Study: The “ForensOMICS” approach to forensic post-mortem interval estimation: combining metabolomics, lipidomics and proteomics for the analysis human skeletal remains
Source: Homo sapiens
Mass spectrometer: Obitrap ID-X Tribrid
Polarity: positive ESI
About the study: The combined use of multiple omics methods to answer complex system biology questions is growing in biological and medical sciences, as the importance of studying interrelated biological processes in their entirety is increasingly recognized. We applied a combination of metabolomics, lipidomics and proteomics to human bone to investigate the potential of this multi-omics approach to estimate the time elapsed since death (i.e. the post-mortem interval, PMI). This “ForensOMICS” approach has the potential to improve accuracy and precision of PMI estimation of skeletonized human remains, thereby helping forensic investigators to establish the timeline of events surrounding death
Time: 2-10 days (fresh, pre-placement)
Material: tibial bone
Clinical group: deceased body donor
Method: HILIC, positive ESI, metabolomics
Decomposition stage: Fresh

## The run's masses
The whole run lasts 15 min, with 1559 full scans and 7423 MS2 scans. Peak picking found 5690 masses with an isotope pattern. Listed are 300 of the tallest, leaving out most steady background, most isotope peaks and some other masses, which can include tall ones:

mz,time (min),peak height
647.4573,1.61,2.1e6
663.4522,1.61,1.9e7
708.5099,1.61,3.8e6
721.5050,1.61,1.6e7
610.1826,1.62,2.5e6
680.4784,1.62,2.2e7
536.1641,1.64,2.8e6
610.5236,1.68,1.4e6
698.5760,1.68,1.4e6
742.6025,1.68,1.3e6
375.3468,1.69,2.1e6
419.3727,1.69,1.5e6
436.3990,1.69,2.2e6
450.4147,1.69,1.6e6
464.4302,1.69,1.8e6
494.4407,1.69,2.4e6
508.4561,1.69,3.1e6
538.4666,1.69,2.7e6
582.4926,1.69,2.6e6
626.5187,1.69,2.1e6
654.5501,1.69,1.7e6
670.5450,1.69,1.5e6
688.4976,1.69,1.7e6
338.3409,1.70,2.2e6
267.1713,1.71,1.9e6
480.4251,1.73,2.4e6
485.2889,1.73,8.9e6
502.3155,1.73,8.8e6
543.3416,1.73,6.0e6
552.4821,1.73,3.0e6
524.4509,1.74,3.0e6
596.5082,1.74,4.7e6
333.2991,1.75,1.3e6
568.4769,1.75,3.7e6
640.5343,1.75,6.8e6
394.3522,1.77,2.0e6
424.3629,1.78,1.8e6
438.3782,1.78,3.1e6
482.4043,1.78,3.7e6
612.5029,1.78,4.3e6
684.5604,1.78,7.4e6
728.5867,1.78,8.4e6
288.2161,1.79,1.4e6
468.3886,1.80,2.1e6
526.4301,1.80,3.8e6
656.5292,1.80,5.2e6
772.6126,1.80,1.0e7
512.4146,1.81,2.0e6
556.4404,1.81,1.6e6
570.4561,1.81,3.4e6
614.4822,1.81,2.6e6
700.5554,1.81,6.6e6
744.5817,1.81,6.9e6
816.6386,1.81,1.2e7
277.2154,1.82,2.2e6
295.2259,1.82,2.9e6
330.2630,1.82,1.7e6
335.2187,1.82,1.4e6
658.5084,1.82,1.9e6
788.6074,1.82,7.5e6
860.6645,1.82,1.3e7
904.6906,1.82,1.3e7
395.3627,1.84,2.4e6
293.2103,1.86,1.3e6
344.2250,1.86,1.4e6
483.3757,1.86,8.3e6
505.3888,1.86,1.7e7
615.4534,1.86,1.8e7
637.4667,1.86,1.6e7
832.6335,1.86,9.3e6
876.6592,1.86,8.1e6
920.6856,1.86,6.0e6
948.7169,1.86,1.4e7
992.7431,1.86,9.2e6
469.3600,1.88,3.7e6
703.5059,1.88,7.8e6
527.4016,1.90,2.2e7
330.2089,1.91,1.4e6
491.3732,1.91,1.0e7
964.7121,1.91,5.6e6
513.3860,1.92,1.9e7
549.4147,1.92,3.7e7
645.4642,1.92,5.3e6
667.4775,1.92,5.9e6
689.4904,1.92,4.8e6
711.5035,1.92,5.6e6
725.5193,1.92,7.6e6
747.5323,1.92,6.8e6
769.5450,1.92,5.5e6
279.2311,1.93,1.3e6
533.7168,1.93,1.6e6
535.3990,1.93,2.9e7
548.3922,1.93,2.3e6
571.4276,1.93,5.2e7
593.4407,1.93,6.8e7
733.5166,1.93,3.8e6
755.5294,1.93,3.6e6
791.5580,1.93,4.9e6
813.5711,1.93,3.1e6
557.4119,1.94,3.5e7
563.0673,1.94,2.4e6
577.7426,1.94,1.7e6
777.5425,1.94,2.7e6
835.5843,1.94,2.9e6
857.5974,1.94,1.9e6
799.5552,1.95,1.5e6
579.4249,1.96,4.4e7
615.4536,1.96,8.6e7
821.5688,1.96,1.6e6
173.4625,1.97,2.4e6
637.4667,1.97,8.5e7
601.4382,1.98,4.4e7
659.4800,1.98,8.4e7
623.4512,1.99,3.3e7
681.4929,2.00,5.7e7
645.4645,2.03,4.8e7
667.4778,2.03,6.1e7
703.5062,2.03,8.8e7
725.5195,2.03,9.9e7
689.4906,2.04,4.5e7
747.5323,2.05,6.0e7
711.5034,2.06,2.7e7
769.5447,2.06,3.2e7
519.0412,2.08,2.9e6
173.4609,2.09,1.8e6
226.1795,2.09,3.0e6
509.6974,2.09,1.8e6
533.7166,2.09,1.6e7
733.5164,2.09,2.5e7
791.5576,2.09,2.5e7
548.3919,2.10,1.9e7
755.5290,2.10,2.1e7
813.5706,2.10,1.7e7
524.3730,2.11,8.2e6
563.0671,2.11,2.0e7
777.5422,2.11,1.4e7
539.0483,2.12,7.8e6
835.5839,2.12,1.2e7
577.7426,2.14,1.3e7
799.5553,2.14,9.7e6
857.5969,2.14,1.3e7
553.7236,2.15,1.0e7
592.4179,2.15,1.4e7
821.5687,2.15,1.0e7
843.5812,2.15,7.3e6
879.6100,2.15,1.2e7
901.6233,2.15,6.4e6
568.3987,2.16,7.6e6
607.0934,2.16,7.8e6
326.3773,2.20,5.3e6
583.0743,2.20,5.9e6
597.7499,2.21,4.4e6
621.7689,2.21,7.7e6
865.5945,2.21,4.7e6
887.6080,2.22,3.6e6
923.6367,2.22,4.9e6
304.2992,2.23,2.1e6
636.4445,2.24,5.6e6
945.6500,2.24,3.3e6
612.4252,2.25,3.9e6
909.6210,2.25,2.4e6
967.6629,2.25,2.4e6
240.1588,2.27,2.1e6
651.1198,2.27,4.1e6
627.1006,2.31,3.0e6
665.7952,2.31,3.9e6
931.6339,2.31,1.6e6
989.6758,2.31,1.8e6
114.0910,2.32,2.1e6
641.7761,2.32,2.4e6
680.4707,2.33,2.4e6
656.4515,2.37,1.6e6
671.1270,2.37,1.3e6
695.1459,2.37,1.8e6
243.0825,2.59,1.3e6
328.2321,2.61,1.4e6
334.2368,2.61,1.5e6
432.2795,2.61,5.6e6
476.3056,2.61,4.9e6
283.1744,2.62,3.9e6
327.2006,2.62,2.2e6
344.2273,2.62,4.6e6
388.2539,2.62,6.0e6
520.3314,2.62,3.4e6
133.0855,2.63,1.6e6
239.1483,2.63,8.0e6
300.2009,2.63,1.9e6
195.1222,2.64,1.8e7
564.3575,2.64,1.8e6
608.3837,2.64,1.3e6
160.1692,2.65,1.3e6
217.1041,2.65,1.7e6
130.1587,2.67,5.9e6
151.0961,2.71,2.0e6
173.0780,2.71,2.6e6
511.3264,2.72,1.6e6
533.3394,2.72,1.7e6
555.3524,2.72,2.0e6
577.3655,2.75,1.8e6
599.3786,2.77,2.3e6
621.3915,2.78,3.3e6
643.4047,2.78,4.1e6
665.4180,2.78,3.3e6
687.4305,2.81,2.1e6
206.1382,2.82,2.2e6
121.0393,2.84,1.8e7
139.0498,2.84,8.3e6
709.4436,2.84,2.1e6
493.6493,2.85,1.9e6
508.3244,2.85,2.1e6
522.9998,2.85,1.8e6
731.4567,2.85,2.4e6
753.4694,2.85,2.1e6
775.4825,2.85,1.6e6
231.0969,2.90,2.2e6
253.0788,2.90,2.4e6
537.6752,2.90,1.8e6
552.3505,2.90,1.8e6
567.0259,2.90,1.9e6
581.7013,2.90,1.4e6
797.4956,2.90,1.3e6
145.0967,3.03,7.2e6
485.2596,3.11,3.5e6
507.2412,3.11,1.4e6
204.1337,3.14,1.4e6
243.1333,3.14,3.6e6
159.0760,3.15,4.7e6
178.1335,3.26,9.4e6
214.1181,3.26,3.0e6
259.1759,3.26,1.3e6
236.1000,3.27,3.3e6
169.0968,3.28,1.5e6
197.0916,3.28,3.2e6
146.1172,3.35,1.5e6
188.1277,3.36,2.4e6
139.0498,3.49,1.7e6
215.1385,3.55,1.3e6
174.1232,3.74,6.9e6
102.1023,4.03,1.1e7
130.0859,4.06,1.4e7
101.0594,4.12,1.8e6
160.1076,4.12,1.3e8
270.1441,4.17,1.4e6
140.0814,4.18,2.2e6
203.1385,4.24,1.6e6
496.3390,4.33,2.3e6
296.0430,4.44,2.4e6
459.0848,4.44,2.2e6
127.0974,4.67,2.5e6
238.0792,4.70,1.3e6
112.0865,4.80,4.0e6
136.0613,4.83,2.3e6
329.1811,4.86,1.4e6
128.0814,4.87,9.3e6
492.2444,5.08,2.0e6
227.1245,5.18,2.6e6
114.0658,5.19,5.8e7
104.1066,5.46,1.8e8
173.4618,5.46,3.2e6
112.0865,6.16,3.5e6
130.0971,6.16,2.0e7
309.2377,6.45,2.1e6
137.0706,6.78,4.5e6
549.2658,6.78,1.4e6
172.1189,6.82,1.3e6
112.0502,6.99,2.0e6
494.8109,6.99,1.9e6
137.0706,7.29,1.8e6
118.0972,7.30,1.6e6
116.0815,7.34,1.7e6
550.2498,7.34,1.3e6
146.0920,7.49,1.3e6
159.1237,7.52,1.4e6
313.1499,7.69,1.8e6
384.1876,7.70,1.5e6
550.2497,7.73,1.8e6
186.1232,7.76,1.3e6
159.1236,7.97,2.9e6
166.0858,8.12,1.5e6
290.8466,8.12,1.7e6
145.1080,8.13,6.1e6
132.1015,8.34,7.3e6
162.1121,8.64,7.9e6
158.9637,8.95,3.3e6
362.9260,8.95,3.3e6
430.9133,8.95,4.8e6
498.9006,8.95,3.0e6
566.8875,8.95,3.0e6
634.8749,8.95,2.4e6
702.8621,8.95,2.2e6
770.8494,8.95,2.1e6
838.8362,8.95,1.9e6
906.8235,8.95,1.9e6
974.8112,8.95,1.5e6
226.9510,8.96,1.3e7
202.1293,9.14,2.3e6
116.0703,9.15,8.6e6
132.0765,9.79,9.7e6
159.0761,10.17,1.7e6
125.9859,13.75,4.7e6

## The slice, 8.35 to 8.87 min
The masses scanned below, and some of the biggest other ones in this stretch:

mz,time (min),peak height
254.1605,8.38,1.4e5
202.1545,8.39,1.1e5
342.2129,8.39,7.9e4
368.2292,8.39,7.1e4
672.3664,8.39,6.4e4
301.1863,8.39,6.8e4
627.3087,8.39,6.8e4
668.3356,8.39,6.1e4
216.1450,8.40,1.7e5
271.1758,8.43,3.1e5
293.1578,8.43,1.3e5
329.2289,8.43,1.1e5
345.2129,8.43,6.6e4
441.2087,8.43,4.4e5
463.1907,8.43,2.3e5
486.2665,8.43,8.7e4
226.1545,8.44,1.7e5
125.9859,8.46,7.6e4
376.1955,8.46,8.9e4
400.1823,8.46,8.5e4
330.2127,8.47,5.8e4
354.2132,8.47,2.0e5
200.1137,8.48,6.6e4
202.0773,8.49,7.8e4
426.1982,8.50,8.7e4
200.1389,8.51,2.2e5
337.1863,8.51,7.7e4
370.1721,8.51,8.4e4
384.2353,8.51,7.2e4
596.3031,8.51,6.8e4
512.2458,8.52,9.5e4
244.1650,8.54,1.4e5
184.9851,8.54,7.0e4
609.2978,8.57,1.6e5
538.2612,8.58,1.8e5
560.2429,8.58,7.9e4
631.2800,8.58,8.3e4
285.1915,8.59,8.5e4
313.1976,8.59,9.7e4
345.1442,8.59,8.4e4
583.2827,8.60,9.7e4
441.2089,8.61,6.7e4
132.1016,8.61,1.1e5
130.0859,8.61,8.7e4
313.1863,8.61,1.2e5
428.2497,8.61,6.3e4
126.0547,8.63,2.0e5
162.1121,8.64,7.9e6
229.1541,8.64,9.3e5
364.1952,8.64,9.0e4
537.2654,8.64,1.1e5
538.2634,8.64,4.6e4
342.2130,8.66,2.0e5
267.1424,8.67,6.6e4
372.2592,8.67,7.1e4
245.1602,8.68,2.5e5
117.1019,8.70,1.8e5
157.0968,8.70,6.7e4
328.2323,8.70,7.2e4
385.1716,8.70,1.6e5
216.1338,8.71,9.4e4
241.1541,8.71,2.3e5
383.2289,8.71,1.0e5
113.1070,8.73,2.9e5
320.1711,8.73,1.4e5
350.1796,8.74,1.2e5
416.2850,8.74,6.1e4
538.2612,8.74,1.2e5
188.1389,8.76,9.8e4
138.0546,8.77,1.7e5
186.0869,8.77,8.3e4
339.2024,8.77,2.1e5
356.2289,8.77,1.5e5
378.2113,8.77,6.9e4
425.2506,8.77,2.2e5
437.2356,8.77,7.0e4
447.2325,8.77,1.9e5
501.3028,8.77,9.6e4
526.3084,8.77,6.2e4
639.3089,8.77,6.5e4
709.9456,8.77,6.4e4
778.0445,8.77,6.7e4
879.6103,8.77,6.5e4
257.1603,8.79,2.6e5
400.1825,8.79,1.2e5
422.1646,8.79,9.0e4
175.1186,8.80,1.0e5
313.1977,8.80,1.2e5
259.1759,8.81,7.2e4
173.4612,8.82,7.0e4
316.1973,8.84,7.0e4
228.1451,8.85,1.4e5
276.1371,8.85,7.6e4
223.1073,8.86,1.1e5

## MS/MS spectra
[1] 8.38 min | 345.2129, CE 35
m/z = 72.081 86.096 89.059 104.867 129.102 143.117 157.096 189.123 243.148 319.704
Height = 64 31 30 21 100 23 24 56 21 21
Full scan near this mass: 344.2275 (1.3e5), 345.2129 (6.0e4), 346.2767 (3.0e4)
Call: Likely formula C15H28N4O5 ([M+H]+, ion C15H29N4O5+). Confidence 0.92.
Structure candidates for C15H28N4O5 [M+H]+, most likely first: 10% CC(NC(=O)C(NC(=O)C(NC(=O)CN)C(C)C)C(C)C)C(=O)O (in silico); 90% other
Peaks: 189.123: C8H17N2O3+; 157.096: C7H13N2O2+; 143.117: C7H15N2O+; 129.102: C6H13N2O+; 89.059: C4H9O2+; 86.096: C5H12N+; 72.081: C4H10N+

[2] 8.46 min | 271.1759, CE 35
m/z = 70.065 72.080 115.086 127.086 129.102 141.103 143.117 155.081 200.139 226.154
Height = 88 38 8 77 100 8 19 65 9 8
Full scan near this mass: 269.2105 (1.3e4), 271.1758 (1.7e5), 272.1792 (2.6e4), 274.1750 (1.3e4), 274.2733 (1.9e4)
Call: Likely formula C12H22N4O3 ([M+H]+, ion C12H23N4O3+). Confidence 0.87.
Structure candidates for C12H22N4O3 [M+H]+, most likely first: 9% CC(C)C(NC(=O)CNC(=O)C1CCCN1)C(N)=O (in silico); 6% CC(C)C(NC(=O)C1CCCN1C(=O)CN)C(N)=O (in silico); 85% other
Peaks: 226.154: C11H20N3O2+ loss of CH3NO; 200.139: C9H18N3O2+ loss of C3H5NO; 155.081: C7H11N2O2+; 143.117: C7H15N2O+; 129.102: C6H13N2O+; 127.086: C6H11N2O+; 115.086: C5H11N2O+; 72.080: C4H10N+; 70.065: C4H8N+

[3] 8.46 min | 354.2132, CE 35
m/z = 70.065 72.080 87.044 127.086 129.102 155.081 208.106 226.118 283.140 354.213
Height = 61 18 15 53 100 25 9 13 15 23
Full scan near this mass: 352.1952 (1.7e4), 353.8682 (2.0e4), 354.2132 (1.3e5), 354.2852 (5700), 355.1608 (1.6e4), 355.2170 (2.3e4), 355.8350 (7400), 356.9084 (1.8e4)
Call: Likely formula C16H27N5O4 ([M+H]+, ion C16H28N5O4+). Confidence 0.93.
Structure candidates for C16H27N5O4 [M+H]+, most likely first: 9% CC(NC(=O)C1CCCN1C(=O)CN)C(=O)NCC(=O)N1CCCC1 (in silico); 3% CNC(=O)C1CCCN1C(=O)C(C)NC(=O)C1CCCN1C(=O)CN (in silico); 88% other
Peaks: 354.213: C16H28N5O4+ precursor; 283.140: C12H19N4O4+ loss of C4H9N; 226.118: C10H16N3O3+; 208.106: C10H14N3O2+; 155.081: C7H11N2O2+; 129.102: C6H13N2O+; 127.086: C6H11N2O+; 87.044: C4H7O2+; 72.080: C4H10N+; 70.065: C4H8N+

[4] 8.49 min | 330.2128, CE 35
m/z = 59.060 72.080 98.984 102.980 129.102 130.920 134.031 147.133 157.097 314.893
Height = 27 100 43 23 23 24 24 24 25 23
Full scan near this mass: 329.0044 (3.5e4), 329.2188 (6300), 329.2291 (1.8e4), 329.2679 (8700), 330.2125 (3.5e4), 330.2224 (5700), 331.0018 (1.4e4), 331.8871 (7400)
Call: Best ion formula, uncertain: C14H28N5O4+. This ion alone may not settle the call. Confidence 0.76.
Peaks: 157.097: C7H13N2O2+; 129.102: C6H13N2O+; 72.080: C4H10N+; 59.060: C2H7N2+

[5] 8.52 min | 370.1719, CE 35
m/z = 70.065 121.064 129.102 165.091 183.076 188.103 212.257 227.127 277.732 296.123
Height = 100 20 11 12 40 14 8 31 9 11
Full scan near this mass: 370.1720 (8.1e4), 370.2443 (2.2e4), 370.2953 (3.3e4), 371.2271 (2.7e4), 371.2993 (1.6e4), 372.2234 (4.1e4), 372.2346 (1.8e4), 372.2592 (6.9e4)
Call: Best ion formula, uncertain: C15H24N5O6+. Confidence 0.61.
Peaks: 296.123: C13H18N3O5+ loss of C2H6N2O; 227.127: C12H19O4+; 188.103: C7H14N3O3+; 183.076: C8H11N2O3+; 165.091: C10H13O2+; 129.102: C6H13N2O+; 121.064: C8H9O+; 70.065: C4H8N+

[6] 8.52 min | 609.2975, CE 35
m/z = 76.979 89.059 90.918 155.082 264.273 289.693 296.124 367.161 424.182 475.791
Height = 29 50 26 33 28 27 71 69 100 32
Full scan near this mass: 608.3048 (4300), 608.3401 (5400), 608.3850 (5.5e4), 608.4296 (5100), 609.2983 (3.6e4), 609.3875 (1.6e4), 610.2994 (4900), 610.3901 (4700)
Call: Best ion formula, uncertain: C26H41N8O9+. This scan alone may not settle the call. Confidence 0.70.
Peaks: 424.182: C18H26N5O7+; 367.161: C18H25NO7+•; 155.082: C7H11N2O2+; 89.059: C4H9O2+

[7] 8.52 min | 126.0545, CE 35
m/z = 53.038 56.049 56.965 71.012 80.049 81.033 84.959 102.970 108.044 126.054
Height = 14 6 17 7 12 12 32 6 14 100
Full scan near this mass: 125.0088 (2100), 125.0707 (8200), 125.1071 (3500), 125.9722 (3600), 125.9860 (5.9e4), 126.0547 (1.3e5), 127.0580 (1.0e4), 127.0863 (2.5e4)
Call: Likely formula C6H7NO2 ([M+H]+, ion C6H8NO2+). Confidence 0.80.
Structure candidates for C6H7NO2 [M+H]+, most likely first: 9% 7-methyl-4H-1,4-oxazepin-5-one, CC1=CC(=O)NC=CO1; 6% 2-methyl-4H-1,4-oxazepin-5-one, CC1=CNC(=O)C=CO1; 4% Cc1occc(=O)c1N (in silico); 3% 2-methyl-1,4-oxazepin-6-ol, CC1=CN=CC(O)=CO1; 3% Cc1c(N)occc1=O (in silico); 75% other
Peaks: 126.054: C6H8NO2+ precursor; 108.044: C6H6NO+ loss of H2O; 81.033: C5H5O+ loss of CH3NO; 80.049: C5H6N+ loss of CH2O2; 71.012: C3H3O2+ loss of C3H5N; 56.049: C3H6N+ loss of C3H2O2; 53.038: C4H5+ loss of C2H3NO2

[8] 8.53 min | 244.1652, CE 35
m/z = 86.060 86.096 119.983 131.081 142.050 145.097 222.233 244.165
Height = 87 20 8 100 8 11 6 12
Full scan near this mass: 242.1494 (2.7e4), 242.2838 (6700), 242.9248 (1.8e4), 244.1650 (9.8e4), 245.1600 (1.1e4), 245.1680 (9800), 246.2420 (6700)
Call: Likely formula C11H21N3O3 ([M+H]+, ion C11H22N3O3+). Confidence 0.98.
Structure candidates for C11H21N3O3 [M+H]+, most likely first: 7% CCC(C)C(N)C(=O)N1CC(O)CC1C(N)=O; 3% CC(C)CC(N)C(=O)N1CC(O)CC1C(N)=O (in silico); 90% other
Peaks: 244.165: C11H22N3O3+ precursor; 145.097: C6H13N2O2+ loss of C5H9NO; 142.050: C6H8NO3+; 131.081: C5H11N2O2+; 86.096: C5H12N+; 86.060: C4H8NO+

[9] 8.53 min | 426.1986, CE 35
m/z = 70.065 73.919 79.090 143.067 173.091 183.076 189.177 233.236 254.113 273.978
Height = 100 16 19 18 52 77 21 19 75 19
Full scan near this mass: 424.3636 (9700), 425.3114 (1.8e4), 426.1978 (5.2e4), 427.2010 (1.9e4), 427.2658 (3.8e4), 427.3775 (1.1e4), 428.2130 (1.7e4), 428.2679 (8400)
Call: Unknown.

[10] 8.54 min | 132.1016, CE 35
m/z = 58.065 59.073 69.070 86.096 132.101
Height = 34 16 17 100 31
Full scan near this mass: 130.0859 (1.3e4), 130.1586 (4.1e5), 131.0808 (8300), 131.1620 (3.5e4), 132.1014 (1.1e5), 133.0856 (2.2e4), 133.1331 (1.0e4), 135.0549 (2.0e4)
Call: [M+H]+ of C6H13NO2; a weak lead is Isoleucine, CCC(C)C(N)C(=O)O or something close to it. Confidence 0.51.
Peaks: 132.101: C6H14NO2+ precursor; 86.096: C5H12N+ loss of CH2O2; 69.070: C5H9+ loss of CH5NO2; 58.065: C3H8N+ loss of C3H6O2

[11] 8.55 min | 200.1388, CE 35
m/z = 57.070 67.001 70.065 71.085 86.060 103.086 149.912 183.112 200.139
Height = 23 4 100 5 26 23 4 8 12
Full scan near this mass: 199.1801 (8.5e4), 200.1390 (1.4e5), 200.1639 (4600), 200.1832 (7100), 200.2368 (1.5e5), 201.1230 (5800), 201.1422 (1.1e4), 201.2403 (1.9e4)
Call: Likely formula C9H17N3O2 ([M+H]+, ion C9H18N3O2+). Confidence 0.89. The spectrum may be mixed.
Structure candidates for C9H17N3O2 [M+H]+, most likely first: 19% N-(4-amino-4-oxobutyl)pyrrolidine-2-carboxamide, NC(=O)CCCNC(=O)C1CCCN1; 4% 2-amino-N-(4-amino-4-oxobutyl)pent-4-enamide, C=CCC(N)C(=O)NCCCC(N)=O; 77% other
Peaks: 200.139: C9H18N3O2+ precursor; 183.112: C9H15N2O2+ loss of NH3; 103.086: C4H11N2O+ loss of C5H7NO; 86.060: C4H8NO+; 71.085: C5H11+; 70.065: C4H8N+; 57.070: C4H9+

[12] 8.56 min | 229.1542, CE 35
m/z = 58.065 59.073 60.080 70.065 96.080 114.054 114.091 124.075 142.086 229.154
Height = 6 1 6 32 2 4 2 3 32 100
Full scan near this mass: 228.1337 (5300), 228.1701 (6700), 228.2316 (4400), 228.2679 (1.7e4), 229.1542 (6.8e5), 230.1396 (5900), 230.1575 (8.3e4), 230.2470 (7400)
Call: [M]+ of C11H21N2O3; best candidate, uncertain: Tmap, CC(C(=O)N1CCCC1C(=O)[O-])[N+](C)(C)C. Confidence 0.70. Class: Carboxylic acids and derivatives.
Structure candidates for C11H20N2O3 [M]+, most likely first: 70% Tmap, CC(C(=O)N1CCCC1C(=O)[O-])[N+](C)(C)C; 30% other
Peaks: 229.154: C11H21N2O3+ precursor; 142.086: C7H12NO2+ loss of C4H9NO; 124.075: C7H10NO+; 114.091: C6H12NO+; 114.054: C5H8NO2+; 96.080: C6H10N+; 70.065: C4H8N+; 60.080: C3H10N+; 58.065: C3H8N+

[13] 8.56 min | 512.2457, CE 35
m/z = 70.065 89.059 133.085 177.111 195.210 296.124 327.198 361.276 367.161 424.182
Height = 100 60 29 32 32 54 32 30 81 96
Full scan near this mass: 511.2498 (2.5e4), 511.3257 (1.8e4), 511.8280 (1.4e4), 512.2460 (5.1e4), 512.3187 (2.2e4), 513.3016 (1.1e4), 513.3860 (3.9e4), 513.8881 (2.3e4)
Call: Not annotated.

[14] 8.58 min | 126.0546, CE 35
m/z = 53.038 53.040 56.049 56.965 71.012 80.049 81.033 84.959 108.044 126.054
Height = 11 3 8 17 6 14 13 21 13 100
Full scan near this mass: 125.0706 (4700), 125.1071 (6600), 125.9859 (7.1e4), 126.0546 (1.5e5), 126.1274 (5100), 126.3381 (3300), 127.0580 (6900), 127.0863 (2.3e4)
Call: Likely formula C6H7NO2 ([M+H]+, ion C6H8NO2+). This scan alone may not settle the call. Confidence 0.75.
Structure candidates for C6H7NO2 [M+H]+, most likely first: 8% 7-methyl-4H-1,4-oxazepin-5-one, CC1=CC(=O)NC=CO1; 5% 2-methyl-4H-1,4-oxazepin-5-one, CC1=CNC(=O)C=CO1; 3% Cc1occc(=O)c1N (in silico); 3% 2-methyl-1,4-oxazepin-6-ol, CC1=CN=CC(O)=CO1; 81% other
Peaks: 126.054: C6H8NO2+ precursor; 108.044: C6H6NO+ loss of H2O; 81.033: C5H5O+ loss of CH3NO; 80.049: C5H6N+ loss of CH2O2; 71.012: C3H3O2+ loss of C3H5N; 56.049: C3H6N+ loss of C3H2O2; 53.038: C4H5+ loss of C2H3NO2

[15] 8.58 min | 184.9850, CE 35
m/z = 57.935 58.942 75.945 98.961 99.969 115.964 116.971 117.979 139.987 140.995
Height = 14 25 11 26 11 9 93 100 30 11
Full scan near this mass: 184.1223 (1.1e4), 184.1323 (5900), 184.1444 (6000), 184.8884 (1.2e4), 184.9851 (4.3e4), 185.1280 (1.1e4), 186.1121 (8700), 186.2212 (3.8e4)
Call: Likely inorganic or metal-containing ion. Confidence 0.80.

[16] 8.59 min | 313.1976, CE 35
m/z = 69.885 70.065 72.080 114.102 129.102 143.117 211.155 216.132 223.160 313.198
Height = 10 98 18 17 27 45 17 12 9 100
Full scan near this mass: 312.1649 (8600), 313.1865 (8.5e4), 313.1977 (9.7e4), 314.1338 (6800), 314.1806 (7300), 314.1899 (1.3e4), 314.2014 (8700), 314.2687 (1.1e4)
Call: No annotation.

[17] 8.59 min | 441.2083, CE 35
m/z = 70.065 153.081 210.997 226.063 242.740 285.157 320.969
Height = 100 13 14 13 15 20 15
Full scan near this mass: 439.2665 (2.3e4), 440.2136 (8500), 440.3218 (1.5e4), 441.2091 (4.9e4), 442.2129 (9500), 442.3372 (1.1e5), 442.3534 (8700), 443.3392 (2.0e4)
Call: Best ion formula, uncertain: C18H29N6O7+. This ion alone may not settle the call. Confidence 0.78.
Peaks: 70.065: C4H8N+

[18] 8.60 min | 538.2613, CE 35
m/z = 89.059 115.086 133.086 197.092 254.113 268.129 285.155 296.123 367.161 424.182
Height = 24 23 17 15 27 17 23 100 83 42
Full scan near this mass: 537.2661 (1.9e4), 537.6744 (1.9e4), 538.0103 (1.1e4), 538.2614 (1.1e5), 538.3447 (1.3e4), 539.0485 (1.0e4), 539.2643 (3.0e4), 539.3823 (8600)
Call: No annotation.

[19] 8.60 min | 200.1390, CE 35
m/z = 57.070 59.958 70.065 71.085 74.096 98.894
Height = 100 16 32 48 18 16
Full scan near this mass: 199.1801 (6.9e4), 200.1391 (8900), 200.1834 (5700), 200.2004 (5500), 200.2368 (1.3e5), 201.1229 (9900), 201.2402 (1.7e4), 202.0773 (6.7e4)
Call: Best ion formula, uncertain: C9H18N3O2+. Confidence 0.90. The spectrum may be mixed.
Peaks: 74.096: C4H12N+; 71.085: C5H11+; 70.065: C4H8N+; 57.070: C4H9+

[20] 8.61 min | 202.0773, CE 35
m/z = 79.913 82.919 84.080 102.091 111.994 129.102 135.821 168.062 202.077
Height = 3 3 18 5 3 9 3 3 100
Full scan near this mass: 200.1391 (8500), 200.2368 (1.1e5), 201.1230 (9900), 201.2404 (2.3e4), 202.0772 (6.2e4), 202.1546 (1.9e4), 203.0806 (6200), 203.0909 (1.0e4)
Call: Best ion formula, uncertain: C2H12N5O6+. Possibly formed in the source.

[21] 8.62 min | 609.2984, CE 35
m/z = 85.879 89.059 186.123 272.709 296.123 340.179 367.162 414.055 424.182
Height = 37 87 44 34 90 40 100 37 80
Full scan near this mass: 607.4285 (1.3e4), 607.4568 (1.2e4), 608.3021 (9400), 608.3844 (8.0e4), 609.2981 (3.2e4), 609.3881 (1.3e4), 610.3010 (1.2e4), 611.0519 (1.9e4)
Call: Best ion formula, uncertain: C26H41N8O9+. This scan alone may not settle the call. Confidence 0.70.
Peaks: 340.179: C23H22N3+; 186.123: C8H16N3O2+; 89.059: C4H9O2+

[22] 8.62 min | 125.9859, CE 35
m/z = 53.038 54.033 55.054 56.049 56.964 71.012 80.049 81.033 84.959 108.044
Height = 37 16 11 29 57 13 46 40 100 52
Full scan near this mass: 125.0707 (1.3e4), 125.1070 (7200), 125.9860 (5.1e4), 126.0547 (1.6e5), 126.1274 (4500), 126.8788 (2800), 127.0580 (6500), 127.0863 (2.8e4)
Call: Unassigned. The spectrum may be mixed.

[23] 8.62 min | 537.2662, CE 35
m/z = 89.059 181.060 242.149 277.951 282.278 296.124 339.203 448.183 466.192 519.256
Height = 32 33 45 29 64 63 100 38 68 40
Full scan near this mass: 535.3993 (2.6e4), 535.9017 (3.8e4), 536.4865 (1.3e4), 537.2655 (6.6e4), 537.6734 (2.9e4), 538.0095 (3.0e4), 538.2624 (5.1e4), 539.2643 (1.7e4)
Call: Losses from the precursor: H2O to 519.256.

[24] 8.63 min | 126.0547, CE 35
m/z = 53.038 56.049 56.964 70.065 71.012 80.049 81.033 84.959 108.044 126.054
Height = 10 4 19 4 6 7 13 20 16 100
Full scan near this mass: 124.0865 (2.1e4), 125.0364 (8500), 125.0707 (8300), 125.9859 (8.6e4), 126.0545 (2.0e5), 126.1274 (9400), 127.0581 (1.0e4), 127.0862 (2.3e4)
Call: Likely formula C6H7NO2 ([M+H]+, ion C6H8NO2+). Confidence 0.78.
Structure candidates for C6H7NO2 [M+H]+, most likely first: 9% 7-methyl-4H-1,4-oxazepin-5-one, CC1=CC(=O)NC=CO1; 6% 2-methyl-4H-1,4-oxazepin-5-one, CC1=CNC(=O)C=CO1; 4% Cc1occc(=O)c1N (in silico); 3% 2-methyl-1,4-oxazepin-6-ol, CC1=CN=CC(O)=CO1; 3% Cc1c(N)occc1=O (in silico); 75% other
Peaks: 126.054: C6H8NO2+ precursor; 108.044: C6H6NO+ loss of H2O; 81.033: C5H5O+ loss of CH3NO; 80.049: C5H6N+ loss of CH2O2; 71.012: C3H3O2+ loss of C3H5N; 70.065: C4H8N+ loss of C2O2; 56.049: C3H6N+ loss of C3H2O2; 53.038: C4H5+ loss of C2H3NO2

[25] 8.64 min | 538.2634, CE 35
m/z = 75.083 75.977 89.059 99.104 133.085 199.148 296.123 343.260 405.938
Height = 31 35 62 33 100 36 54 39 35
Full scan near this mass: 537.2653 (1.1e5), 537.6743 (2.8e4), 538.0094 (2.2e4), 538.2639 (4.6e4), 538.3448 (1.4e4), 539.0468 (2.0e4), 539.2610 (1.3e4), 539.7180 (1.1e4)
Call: Best ion formula, uncertain: C27H40NO10+. The spectrum may be mixed.

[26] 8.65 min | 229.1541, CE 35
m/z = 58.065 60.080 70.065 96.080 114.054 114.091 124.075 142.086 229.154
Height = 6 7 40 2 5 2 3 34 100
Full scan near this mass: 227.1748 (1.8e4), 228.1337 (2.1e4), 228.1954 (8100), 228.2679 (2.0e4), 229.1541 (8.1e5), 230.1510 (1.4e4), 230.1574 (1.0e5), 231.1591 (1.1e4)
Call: [M]+ of C11H21N2O3; best candidate, uncertain: Tmap, CC(C(=O)N1CCCC1C(=O)[O-])[N+](C)(C)C. Confidence 0.69.
Structure candidates for C11H20N2O3 [M]+, most likely first: 69% Tmap, CC(C(=O)N1CCCC1C(=O)[O-])[N+](C)(C)C; 31% other
Peaks: 229.154: C11H21N2O3+ precursor; 142.086: C7H12NO2+ loss of C4H9NO; 124.075: C7H10NO+; 114.091: C6H12NO+; 114.054: C5H8NO2+; 96.080: C6H10N+; 70.065: C4H8N+; 60.080: C3H10N+; 58.065: C3H8N+

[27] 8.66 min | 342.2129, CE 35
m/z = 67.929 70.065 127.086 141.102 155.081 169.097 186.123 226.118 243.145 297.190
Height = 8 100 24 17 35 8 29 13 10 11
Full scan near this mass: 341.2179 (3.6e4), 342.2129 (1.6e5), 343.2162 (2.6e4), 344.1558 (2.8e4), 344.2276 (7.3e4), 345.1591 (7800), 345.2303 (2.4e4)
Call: Likely formula C15H27N5O4 ([M+H]+, ion C15H28N5O4+). Confidence 0.99. Class: Polypeptides.
Peaks: 297.190: C14H25N4O3+ loss of CH3NO; 243.145: C10H19N4O3+ loss of C5H9NO; 226.118: C10H16N3O3+; 186.123: C8H16N3O2+; 169.097: C8H13N2O2+; 155.081: C7H11N2O2+; 141.102: C7H13N2O+; 127.086: C6H11N2O+; 70.065: C4H8N+

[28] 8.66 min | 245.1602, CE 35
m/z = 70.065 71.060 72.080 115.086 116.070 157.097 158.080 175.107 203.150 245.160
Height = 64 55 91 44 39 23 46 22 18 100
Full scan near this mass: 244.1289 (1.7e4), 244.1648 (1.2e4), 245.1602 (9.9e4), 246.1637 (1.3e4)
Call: Likely formula C10H20N4O3 ([M+H]+, ion C10H21N4O3+). Confidence 0.94. Class: Carboxylic acids and derivatives.
Structure candidates for C10H20N4O3 [M+H]+, most likely first: 22% CN=C(NC)NCCCC(NC(C)=O)C(=O)O (in silico); 78% other
Peaks: 245.160: C10H21N4O3+ precursor; 203.150: C8H19N4O2+ loss of C2H2O; 175.107: C7H15N2O3+ loss of C3H6N2; 158.080: C7H12NO3+ loss of C3H9N3; 157.097: C7H13N2O2+ loss of C3H8N2O; 116.070: C5H10NO2+; 115.086: C5H11N2O+; 72.080: C4H10N+; 71.060: C3H7N2+; 70.065: C4H8N+

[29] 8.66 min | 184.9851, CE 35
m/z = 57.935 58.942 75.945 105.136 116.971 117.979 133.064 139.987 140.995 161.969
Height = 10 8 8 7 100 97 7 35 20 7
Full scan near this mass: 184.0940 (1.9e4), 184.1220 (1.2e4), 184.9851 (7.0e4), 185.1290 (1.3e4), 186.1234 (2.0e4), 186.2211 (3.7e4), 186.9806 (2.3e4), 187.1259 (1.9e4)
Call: Likely inorganic or metal-containing ion. Confidence 0.80.

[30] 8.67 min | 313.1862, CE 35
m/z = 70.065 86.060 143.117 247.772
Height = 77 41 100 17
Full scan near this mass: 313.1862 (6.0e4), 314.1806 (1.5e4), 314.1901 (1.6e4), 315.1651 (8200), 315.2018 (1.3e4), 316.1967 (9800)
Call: Best ion formula, uncertain: C14H25N4O4+. Confidence 0.87.
Peaks: 143.117: C7H15N2O+; 86.060: C4H8NO+; 70.065: C4H8N+

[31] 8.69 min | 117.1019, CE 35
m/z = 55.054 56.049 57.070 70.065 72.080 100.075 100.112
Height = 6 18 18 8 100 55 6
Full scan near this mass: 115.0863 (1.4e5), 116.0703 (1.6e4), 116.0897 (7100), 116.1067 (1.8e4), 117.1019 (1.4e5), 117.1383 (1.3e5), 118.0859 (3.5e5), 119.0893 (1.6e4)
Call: Ion formula C5H13N2O+; adduct and structure open. Confidence 1.00.
Structure candidates for C5H12N2O [M+H]+, most likely first: 13% N-(4-aminobutyl)formamide, NCCCCNC=O (in silico); 87% other
Peaks: 100.075: C5H10NO+ loss of NH3; 72.080: C4H10N+ loss of CH3NO; 70.065: C4H8N+ loss of CH5NO; 57.070: C4H9+ loss of CH4N2O; 56.049: C3H6N+ loss of C2H7NO; 55.054: C4H7+ loss of CH6N2O

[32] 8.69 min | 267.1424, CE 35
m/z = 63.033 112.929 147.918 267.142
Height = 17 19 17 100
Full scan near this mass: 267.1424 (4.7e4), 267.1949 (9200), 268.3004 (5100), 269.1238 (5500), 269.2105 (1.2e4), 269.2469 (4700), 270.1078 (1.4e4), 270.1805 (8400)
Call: Ion formula C10H20N4NaO3+; adduct and structure open. This ion alone may not settle the call.

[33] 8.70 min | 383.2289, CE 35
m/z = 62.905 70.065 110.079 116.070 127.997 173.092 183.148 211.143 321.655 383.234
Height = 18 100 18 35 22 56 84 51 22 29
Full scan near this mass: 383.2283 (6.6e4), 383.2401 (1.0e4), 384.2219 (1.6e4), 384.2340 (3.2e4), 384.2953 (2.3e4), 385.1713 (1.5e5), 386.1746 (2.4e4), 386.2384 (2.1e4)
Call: No annotation.

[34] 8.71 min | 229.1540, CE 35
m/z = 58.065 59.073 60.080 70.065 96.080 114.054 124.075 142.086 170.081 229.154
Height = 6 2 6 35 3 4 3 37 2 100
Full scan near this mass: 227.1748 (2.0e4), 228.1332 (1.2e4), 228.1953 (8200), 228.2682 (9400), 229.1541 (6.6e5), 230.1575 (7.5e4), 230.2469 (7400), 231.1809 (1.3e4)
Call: [M]+ of C11H21N2O3; best candidate, uncertain: Tmap, CC(C(=O)N1CCCC1C(=O)[O-])[N+](C)(C)C. Confidence 0.70. Class: Carboxylic acids and derivatives.
Structure candidates for C11H20N2O3 [M]+, most likely first: 70% Tmap, CC(C(=O)N1CCCC1C(=O)[O-])[N+](C)(C)C; 30% other
Peaks: 229.154: C11H21N2O3+ precursor; 170.081: C8H12NO3+ loss of C3H9N; 142.086: C7H12NO2+ loss of C4H9NO; 124.075: C7H10NO+; 114.054: C5H8NO2+; 96.080: C6H10N+; 70.065: C4H8N+; 60.080: C3H10N+; 58.065: C3H8N+

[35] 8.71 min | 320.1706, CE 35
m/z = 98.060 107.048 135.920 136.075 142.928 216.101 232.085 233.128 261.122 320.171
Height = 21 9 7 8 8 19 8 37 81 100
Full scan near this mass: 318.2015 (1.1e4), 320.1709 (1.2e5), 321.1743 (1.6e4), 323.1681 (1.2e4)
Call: Likely formula C15H21N5O3 ([M+H]+, ion C15H22N5O3+). Confidence 0.98.
Structure candidates for C15H21N5O3 [M+H]+, most likely first: 45% N=C(N)NCCCC1NC(=O)C(Cc2ccc(O)cc2)NC1=O; 55% other
Peaks: 320.171: C15H22N5O3+ precursor; 261.122: C14H17N2O3+ loss of CH5N3; 233.128: C13H17N2O2+ loss of C2H5N3O; 216.101: C13H14NO2+; 136.075: C8H10NO+; 107.048: C7H7O+; 98.060: C5H8NO+

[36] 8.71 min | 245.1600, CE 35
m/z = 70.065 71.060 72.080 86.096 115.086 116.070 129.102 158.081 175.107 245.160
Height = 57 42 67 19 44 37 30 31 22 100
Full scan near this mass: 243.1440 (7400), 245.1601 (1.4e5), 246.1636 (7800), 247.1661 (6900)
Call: Best ion formula, uncertain: C10H21N4O3+. This scan alone may not settle the call. Confidence 0.82.
Peaks: 245.160: C10H21N4O3+ precursor; 175.107: C7H15N2O3+ loss of C3H6N2; 158.081: C7H12NO3+ loss of C3H9N3; 129.102: C6H13N2O+; 116.070: C5H10NO2+; 115.086: C5H11N2O+; 86.096: C5H12N+; 72.080: C4H10N+; 71.060: C3H7N2+; 70.065: C4H8N+

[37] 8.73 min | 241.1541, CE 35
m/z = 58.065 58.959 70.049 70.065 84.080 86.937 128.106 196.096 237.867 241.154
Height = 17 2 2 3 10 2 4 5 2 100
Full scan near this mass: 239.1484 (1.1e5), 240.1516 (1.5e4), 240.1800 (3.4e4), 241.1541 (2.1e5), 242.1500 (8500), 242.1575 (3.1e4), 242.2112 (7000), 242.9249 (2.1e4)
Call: Ion formula C12H21N2O3+; adduct and structure open. Confidence 1.00. Class: Carboxylic acids and derivatives.
Peaks: 241.154: C12H21N2O3+ precursor; 196.096: C10H14NO3+ loss of C2H7N; 128.106: C7H14NO+; 84.080: C5H10N+; 70.065: C4H8N+; 58.065: C3H8N+

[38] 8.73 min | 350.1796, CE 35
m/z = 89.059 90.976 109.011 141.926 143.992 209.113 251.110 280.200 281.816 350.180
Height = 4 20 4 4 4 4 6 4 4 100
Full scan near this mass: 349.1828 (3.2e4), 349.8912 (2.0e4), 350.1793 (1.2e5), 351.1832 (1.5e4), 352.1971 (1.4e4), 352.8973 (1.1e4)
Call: Best ion formula, uncertain: C14H25N5NaO4+. This ion alone may not settle the call.

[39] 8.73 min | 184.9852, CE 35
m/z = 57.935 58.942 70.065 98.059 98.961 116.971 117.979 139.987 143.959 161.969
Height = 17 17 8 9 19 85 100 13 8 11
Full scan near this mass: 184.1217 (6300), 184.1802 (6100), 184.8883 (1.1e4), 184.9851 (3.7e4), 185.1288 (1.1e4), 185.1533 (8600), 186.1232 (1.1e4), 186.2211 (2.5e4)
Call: Likely inorganic or metal-containing ion. Confidence 0.80.

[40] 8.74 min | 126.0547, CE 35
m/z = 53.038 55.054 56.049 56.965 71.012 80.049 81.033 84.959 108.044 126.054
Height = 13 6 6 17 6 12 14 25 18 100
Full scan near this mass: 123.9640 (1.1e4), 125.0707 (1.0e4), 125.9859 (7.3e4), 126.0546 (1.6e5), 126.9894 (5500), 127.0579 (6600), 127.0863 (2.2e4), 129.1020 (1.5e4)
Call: Ion formula C6H8NO2+; adduct and structure open. Possibly formed in the source. Confidence 1.00.
Peaks: 126.054: C6H8NO2+ precursor; 108.044: C6H6NO+ loss of H2O; 81.033: C5H5O+ loss of CH3NO; 80.049: C5H6N+ loss of CH2O2; 71.012: C3H3O2+ loss of C3H5N; 56.049: C3H6N+ loss of C3H2O2; 55.054: C4H7+ loss of C2HNO2; 53.038: C4H5+ loss of C2H3NO2

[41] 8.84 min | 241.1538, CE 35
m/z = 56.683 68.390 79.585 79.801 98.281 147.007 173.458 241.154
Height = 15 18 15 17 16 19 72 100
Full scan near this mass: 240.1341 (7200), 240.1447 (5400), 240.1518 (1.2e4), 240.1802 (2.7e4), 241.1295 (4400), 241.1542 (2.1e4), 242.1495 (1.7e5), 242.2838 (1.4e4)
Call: Ion formula C12H21N2O3+; adduct and structure open. This scan alone may not settle the call. Some main peaks are unassigned, so the spectrum may be mixed.

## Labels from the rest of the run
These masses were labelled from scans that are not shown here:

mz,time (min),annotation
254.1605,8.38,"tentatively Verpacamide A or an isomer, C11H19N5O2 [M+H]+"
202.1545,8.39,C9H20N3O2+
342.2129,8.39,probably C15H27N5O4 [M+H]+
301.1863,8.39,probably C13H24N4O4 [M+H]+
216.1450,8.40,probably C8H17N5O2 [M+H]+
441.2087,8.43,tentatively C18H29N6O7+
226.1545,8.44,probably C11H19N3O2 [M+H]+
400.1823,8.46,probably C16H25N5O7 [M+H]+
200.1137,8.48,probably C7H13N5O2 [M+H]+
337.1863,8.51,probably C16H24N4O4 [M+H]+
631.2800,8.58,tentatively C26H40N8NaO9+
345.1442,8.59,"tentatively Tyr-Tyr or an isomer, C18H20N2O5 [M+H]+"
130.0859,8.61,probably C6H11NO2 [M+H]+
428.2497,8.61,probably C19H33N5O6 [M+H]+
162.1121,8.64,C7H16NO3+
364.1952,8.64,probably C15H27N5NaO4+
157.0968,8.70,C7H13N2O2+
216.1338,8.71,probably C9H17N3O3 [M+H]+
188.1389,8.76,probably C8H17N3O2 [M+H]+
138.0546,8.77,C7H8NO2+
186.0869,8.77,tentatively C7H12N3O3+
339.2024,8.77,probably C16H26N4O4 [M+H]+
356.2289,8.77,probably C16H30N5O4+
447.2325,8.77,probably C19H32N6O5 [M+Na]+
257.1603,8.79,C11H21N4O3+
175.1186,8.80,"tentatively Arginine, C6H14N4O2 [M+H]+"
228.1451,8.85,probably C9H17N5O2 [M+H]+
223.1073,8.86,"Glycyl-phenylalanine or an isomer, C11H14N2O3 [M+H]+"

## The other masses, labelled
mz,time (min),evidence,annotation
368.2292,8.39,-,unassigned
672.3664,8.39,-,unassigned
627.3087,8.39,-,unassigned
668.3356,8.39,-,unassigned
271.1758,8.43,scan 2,probably C12H22N4O3 [M+H]+
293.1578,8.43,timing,probably [M+Na]+ of the molecule that gives 271.1758 (C12H22N4O3)
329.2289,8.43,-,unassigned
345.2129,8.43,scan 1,probably C15H28N4O5 [M+H]+
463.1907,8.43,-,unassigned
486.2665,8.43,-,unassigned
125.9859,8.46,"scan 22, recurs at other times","unassigned (perhaps background, or a peak's tail)"
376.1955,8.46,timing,probably [M+Na]+ of the molecule that gives 354.2132 (C16H27N5O4)
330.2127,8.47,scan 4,tentatively C14H28N5O4+
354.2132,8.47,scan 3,probably C16H27N5O4 [M+H]+
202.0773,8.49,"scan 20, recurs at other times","tentatively C2H12N5O6+ (perhaps background, or a peak's tail)"
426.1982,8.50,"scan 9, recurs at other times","unassigned (perhaps background, or a peak's tail)"
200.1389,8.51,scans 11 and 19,probably C9H17N3O2 [M+H]+ (the spectrum may be mixed)
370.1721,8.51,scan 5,tentatively C15H24N5O6+
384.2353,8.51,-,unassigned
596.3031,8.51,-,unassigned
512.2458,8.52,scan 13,unassigned
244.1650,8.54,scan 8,probably C11H21N3O3 [M+H]+
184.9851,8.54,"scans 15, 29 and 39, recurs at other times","probably an inorganic or metal-containing ion (perhaps background, or a peak's tail)"
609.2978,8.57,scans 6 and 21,tentatively C26H41N8O9+
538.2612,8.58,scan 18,unassigned
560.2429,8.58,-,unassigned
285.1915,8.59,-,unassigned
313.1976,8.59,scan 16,unassigned
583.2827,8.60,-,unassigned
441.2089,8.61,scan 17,tentatively C18H29N6O7+
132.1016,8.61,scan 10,"tentatively Isoleucine or an isomer, C6H13NO2 [M+H]+"
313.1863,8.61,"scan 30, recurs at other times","tentatively C14H25N4O4+ (perhaps background, or a peak's tail)"
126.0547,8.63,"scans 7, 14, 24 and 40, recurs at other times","probably C6H7NO2 [M+H]+ (perhaps background, or a peak's tail)"
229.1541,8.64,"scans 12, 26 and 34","tentatively Tmap, C11H21N2O3 [M]+"
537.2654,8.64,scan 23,unassigned
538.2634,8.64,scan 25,tentatively C27H40NO10+ (the spectrum may be mixed)
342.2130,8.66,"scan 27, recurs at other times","probably C15H27N5O4 [M+H]+ (perhaps background, or a peak's tail)"
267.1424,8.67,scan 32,probably C10H20N4NaO3+
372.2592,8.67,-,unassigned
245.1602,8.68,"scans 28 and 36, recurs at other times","probably C10H20N4O3 [M+H]+ (perhaps background, or a peak's tail)"
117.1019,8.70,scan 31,C5H13N2O+
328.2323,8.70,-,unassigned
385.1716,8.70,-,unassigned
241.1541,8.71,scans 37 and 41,C12H21N2O3+
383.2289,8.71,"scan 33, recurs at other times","unassigned (perhaps background, or a peak's tail)"
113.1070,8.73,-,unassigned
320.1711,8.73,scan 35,probably C15H21N5O3 [M+H]+
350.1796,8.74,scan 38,tentatively C14H25N5NaO4+
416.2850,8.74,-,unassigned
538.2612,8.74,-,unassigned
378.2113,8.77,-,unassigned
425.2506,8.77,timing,probably [M+H]+ of the molecule that gives 447.2325 (C19H32N6O5)
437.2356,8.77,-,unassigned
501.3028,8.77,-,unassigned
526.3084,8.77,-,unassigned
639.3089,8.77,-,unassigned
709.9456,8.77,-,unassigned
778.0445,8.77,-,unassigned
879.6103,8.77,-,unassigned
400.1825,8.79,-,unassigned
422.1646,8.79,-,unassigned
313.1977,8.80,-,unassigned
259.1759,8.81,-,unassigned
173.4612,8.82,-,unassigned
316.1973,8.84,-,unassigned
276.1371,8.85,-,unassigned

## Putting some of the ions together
- At 8.43 min, 2 masses probably come from one molecule, C12H22N4O3: 271.1758 [M+H]+ and 293.1578 [M+Na]+.
- At 8.47 min, 2 masses probably come from one molecule, C16H27N5O4: 354.2132 [M+H]+ and 376.1955 [M+Na]+.
- At 8.77 min, 2 masses probably come from one molecule, C19H32N6O5: 447.2325 [M+Na]+ and 425.2506 [M+H]+.